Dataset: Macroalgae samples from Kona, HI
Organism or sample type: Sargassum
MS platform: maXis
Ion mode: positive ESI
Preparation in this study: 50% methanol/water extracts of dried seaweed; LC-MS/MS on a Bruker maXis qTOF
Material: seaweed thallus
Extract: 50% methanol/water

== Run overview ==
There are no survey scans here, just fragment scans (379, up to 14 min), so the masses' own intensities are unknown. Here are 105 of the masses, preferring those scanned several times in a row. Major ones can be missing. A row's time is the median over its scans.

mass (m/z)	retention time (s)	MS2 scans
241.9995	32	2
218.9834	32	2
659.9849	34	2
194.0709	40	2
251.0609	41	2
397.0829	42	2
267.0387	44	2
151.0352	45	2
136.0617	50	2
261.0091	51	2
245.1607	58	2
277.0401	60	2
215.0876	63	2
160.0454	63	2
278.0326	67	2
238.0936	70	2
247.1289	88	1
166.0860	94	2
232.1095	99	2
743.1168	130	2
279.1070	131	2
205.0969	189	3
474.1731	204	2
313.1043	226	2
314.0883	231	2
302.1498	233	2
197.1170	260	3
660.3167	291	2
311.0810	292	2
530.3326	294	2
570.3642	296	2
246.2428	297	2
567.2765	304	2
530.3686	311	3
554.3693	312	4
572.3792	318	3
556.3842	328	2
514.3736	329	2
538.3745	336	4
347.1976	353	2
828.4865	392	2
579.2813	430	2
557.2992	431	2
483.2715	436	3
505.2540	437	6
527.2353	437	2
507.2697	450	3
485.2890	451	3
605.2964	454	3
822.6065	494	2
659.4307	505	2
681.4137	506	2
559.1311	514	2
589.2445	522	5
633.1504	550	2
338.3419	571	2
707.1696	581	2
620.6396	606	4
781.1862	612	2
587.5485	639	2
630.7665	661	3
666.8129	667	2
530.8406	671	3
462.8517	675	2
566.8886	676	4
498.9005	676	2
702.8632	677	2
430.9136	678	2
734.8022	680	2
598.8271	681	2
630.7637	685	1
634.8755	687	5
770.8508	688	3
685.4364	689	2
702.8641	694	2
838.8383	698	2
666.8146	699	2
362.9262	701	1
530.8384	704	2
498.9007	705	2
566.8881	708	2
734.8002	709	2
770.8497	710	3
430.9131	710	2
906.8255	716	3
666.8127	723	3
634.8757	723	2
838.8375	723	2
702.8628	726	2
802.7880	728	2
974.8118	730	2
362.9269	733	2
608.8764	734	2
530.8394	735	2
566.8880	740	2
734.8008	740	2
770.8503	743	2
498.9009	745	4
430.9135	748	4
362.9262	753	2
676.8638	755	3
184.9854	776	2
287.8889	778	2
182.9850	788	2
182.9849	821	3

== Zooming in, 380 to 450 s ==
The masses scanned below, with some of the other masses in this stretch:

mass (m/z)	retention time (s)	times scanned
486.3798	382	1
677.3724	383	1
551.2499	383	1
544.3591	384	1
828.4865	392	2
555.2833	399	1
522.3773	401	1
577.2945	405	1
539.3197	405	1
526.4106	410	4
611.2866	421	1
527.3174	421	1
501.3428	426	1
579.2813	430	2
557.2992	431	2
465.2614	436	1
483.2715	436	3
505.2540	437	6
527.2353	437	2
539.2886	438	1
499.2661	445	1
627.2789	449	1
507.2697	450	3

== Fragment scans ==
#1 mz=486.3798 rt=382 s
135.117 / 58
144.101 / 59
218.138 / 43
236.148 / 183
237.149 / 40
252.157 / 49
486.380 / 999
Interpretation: LDGTS 17:1, C27H51NO6, [M+H]+; lyso-DGTS or lyso-DGTA betaine lipid by its class-specific fragments. Double-bond position and branching are not determined.
Peak assignments: 135.117: C10H15+; 218.138: C10H20NO4+; 236.148: C10H22NO5+; 486.380: precursor

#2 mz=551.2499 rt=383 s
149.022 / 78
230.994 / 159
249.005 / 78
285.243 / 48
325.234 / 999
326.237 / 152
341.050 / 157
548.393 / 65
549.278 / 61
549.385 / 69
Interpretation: Probably SQMG 14:0, C23H44O11S, as [M+Na]+. (p = 0.78).
Peak assignments: 230.994: C6H8NaO6S+; 249.005: C8H9O7S+; 285.243: C17H33O3+; 325.234: C17H34NaO4+; 341.050: C9H18NaO10S+

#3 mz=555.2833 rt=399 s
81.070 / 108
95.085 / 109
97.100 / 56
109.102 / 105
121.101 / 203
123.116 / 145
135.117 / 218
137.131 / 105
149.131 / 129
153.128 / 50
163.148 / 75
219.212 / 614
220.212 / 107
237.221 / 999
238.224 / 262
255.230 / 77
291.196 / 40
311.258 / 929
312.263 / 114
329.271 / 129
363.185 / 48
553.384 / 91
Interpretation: Ion C25H47O11S+, likely [M+H]+ of C25H46O11S; structure open. (p = 0.83). Class: Glycerolipids.
Peak assignments: 81.070: C6H9+; 95.085: C7H11+; 121.101: C9H13+; 123.116: C9H15+; 135.117: C10H15+; 137.131: C10H17+; 163.148: C12H19+; 219.212: C16H27+; 237.221: C16H29O+; 291.196: C18H27O3+; 311.258: C19H35O3+

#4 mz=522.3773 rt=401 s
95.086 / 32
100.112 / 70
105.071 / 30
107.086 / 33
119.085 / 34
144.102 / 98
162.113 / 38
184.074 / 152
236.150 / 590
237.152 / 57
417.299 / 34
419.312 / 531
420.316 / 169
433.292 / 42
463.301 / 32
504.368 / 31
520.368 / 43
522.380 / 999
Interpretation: Level 3: LDGTS 20:4 | C30H51NO6 | [M+H]+.
Peak assignments: 95.086: C7H11+; 100.112: C6H14N+; 107.086: C8H11+; 119.085: C9H11+; 144.102: C7H14NO2+; 162.113: C7H16NO3+; 236.150: C10H22NO5+; 417.299: C26H41O4+ (C4H11NO2 lost); 504.368: C30H50NO5+ (H2O lost); 522.380: precursor

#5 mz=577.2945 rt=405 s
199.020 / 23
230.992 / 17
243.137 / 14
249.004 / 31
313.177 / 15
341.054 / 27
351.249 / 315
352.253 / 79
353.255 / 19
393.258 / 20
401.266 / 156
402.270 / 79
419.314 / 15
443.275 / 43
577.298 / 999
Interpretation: Ion C29H46NaO10+, likely [M+Na]+ of C29H46O10; structure open. (p = 0.75).
Peak assignments: 243.137: C16H19O2+; 313.177: C18H26NaO3+; 351.249: C19H36NaO4+; 401.266: C23H38NaO4+ (C6H8O6 lost); 443.275: C25H40NaO5+ (C4H6O5 lost); 577.298: precursor

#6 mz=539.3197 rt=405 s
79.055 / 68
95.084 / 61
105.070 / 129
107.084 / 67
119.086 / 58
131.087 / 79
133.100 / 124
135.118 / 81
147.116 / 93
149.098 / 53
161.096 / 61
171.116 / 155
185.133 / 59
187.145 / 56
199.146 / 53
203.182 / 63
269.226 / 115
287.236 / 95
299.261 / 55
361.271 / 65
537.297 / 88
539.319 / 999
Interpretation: Small ions: 171.116 C13H15+, 147.116 C11H15+, 133.100 C10H13+, 119.086 C9H11+, 105.070 C8H9+, 79.055 C6H7+. Formula: undetermined. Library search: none.

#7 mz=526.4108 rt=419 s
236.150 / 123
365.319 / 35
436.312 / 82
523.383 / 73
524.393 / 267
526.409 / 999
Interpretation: Tentative composition C30H56NO6+.

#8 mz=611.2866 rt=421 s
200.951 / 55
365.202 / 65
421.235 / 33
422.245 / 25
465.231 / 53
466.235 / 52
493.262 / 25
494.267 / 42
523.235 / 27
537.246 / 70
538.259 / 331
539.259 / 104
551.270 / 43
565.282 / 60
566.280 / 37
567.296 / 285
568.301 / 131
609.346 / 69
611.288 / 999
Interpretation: Ion C35H39N4O6+, likely [M+H]+ of C35H38N4O6; structure open. (p = 0.94).
Peak assignments: 365.202: C26H25N2+; 465.231: C34H29N2+; 494.267: C33H36NO3+ (C2H3N3O3 lost); 538.259: C34H36NO5+ (CH3N3O lost); 565.282: C34H37N4O4+ (CH2O2 lost); 567.296: C34H39N4O4+ (CO2 lost); 611.288: precursor

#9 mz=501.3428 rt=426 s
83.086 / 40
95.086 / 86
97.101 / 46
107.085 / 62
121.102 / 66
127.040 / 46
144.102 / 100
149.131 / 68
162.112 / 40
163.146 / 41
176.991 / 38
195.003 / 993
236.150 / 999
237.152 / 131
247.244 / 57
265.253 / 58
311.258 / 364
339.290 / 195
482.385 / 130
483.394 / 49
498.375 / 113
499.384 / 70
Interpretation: Mass differences fit C6H10O5 to 339.290. Small ions: 144.102 C7H14NO2+, 121.102 C9H13+, 107.085 C8H11+, 95.086 C7H11+. Formula: undetermined. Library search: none.

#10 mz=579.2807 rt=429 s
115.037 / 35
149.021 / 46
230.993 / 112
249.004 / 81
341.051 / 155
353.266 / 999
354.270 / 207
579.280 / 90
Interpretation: Probably SQMG 16:0, C25H48O11S, as [M+Na]+. (p = 0.75).
Peak assignments: 341.051: C9H18NaO10S+; 353.266: C19H38NaO4+; 579.280: precursor

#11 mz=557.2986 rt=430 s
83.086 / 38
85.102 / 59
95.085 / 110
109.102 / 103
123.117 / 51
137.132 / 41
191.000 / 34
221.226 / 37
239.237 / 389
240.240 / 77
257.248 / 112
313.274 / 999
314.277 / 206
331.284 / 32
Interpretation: Appears at about the same time as scan 10, and together they fit one molecule, C25H48O11S, as [M+Na]+ there and [M+H]+ here. A weak lead: SQMG 16:0, C25H48O11S, [M+H]+. (p = 0.66).
Peak assignments: 85.102: C6H13+; 95.085: C7H11+; 109.102: C8H13+; 123.117: C9H15+; 137.132: C10H17+; 239.237: C16H31O+; 257.248: C16H33O2+; 313.274: C19H37O3+

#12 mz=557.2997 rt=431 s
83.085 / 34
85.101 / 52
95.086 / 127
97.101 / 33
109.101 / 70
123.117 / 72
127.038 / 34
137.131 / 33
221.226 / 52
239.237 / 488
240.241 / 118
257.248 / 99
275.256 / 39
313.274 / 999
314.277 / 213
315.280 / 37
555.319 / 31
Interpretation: Elutes with scan 10, and the two masses fit one molecule, C25H48O11S, as [M+Na]+ there and [M+H]+ here. A weak lead: SQMG 16:0, C25H48O11S, [M+H]+. (p = 0.66).
Peak assignments: 85.101: C6H13+; 95.086: C7H11+; 109.101: C8H13+; 123.117: C9H15+; 221.226: C16H29+; 239.237: C16H31O+; 257.248: C16H33O2+; 313.274: C19H37O3+

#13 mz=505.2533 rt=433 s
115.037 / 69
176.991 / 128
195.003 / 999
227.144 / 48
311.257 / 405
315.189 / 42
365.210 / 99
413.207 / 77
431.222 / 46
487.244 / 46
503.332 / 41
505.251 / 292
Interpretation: [M+Na]+ of LPG 16:1, C22H43O9P. (p = 0.96).
Peak assignments: 115.037: C3H8NaO3+; 176.991: C3H7NaO5P+; 195.003: C3H9NaO6P+; 227.144: C16H19O+; 487.244: C22H41NaO8P+ (H2O lost); 505.251: precursor

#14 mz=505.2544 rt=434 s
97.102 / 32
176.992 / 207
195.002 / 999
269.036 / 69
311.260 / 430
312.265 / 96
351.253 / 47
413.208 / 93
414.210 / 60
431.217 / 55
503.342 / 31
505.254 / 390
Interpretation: [M+Na]+ of LPG 16:1, C22H43O9P. (p = 0.96).
Peak assignments: 176.992: C3H7NaO5P+; 195.002: C3H9NaO6P+; 351.253: C21H35O4+; 505.254: precursor

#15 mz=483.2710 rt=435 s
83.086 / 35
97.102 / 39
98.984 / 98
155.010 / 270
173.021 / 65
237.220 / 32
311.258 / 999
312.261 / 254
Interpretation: Elutes with scan 13, and the two masses fit one molecule, C22H43O9P, as [M+Na]+ there and [M+H]+ here. The ion is then C22H44O9P+.
Peak assignments: 98.984: H4O4P+; 155.010: C3H8O5P+; 173.021: C3H10O6P+; 311.258: C19H35O3+ (C3H9O6P lost)

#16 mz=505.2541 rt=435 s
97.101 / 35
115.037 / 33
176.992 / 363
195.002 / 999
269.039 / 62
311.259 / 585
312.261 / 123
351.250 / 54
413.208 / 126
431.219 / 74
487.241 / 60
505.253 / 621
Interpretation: [M+Na]+ of LPG 16:1, C22H43O9P. (p = 0.98).
Peak assignments: 176.992: C3H7NaO5P+; 195.002: C3H9NaO6P+; 311.259: C19H35O3+ (C3H8NaO6P lost); 351.250: C19H36NaO4+ (C3H7O5P lost); 487.241: C22H41NaO8P+ (H2O lost); 505.253: precursor

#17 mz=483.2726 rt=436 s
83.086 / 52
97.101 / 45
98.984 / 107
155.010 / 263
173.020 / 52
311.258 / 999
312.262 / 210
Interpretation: Elutes with scan 13, and the two masses fit one molecule, C22H43O9P, as [M+Na]+ there and [M+H]+ here. The ion is then C22H44O9P+.
Peak assignments: 83.086: C6H11+; 97.101: C7H13+; 98.984: H4O4P+; 155.010: C3H8O5P+; 311.258: C19H35O3+ (C3H9O6P lost)

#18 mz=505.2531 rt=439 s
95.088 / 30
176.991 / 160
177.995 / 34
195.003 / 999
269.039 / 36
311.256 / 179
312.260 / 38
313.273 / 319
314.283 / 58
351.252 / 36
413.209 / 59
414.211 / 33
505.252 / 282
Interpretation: Ion C22H43NaO9P+, likely [M+Na]+ of C22H43O9P; structure open. (p = 0.99). Class: Glycerophospholipids.
Peak assignments: 176.991: C3H7NaO5P+; 195.003: C3H9NaO6P+; 311.256: C17H36NaO3+ (C5H7O6P lost); 313.273: C19H37O3+ (C3H6NaO6P lost); 413.209: C21H34O6P+; 505.252: precursor

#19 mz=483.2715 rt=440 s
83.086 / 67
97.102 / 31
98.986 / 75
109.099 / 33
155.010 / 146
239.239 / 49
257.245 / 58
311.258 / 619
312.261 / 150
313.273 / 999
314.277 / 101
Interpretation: Appears at about the same time as scan 13, and together they fit one molecule, C22H43O9P, as [M+Na]+ there and [M+H]+ here. A weak lead: LPG 16:1, C22H43O9P, [M+H]+. (p = 0.56).
Peak assignments: 83.086: C6H11+; 155.010: C3H8O5P+; 311.258: C19H35O3+ (C3H9O6P lost); 313.273: C19H37O3+ (C3H7O6P lost)

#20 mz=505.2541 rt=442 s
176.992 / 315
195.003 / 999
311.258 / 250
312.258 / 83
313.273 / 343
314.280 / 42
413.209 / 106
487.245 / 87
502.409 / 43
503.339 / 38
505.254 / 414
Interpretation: Ion C22H43NaO9P+, likely [M+Na]+ of C22H43O9P; structure open. (p = 0.99).
Peak assignments: 176.992: C3H7NaO5P+; 195.003: C3H9NaO6P+; 311.258: C19H35O3+ (C3H8NaO6P lost); 313.273: C19H37O3+ (C3H6NaO6P lost); 413.209: C21H34O6P+; 505.254: precursor

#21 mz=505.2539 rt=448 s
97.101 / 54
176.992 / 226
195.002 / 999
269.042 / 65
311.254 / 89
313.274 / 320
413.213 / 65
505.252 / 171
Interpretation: Ion C22H43NaO9P+, likely [M+Na]+ of C22H43O9P; structure open. (p = 0.99).
Peak assignments: 97.101: C7H13+; 176.992: C3H7NaO5P+; 195.002: C3H9NaO6P+; 313.274: C19H37O3+ (C3H6NaO6P lost); 505.252: precursor

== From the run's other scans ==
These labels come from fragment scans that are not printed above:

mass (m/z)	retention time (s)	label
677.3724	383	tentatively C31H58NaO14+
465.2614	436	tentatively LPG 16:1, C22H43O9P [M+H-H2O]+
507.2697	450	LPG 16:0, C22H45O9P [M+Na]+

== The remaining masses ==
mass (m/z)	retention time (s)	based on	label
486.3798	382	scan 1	LDGTS 17:1, C27H51NO6 [M+H]+
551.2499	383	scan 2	likely SQMG 14:0, C23H44O11S [M+Na]+
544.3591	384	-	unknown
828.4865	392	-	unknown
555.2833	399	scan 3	probably C25H46O11S [M+H]+
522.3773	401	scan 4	LDGTS 20:4, C30H51NO6 [M+H]+
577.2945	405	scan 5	probably C29H46O10 [M+Na]+
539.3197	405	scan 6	unknown
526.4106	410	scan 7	tentatively C30H56NO6+
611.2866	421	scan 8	probably C35H38N4O6 [M+H]+
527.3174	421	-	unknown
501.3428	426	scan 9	unknown
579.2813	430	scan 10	likely SQMG 16:0, C25H48O11S [M+Na]+
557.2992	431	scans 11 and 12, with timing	probably [M+H]+ of the molecule that gives 579.2813 (likely SQMG 16:0)
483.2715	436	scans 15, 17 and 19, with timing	probably [M+H]+ of the molecule that gives 505.2540 (LPG 16:1)
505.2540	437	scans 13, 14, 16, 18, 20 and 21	LPG 16:1, C22H43O9P [M+Na]+
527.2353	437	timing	probably [M+2Na-H]+ of the molecule that gives 505.2540 (LPG 16:1)
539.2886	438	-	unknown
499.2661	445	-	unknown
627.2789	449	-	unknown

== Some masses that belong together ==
- At 430 s, 2 masses probably come from one molecule, likely SQMG 16:0 (C25H48O11S): 579.2813 [M+Na]+ and 557.2992 [M+H]+.
- At 437 s, 3 masses probably come from one molecule, LPG 16:1 (C22H43O9P): 505.2540 [M+Na]+, 483.2715 [M+H]+ and 527.2353 [M+2Na-H]+.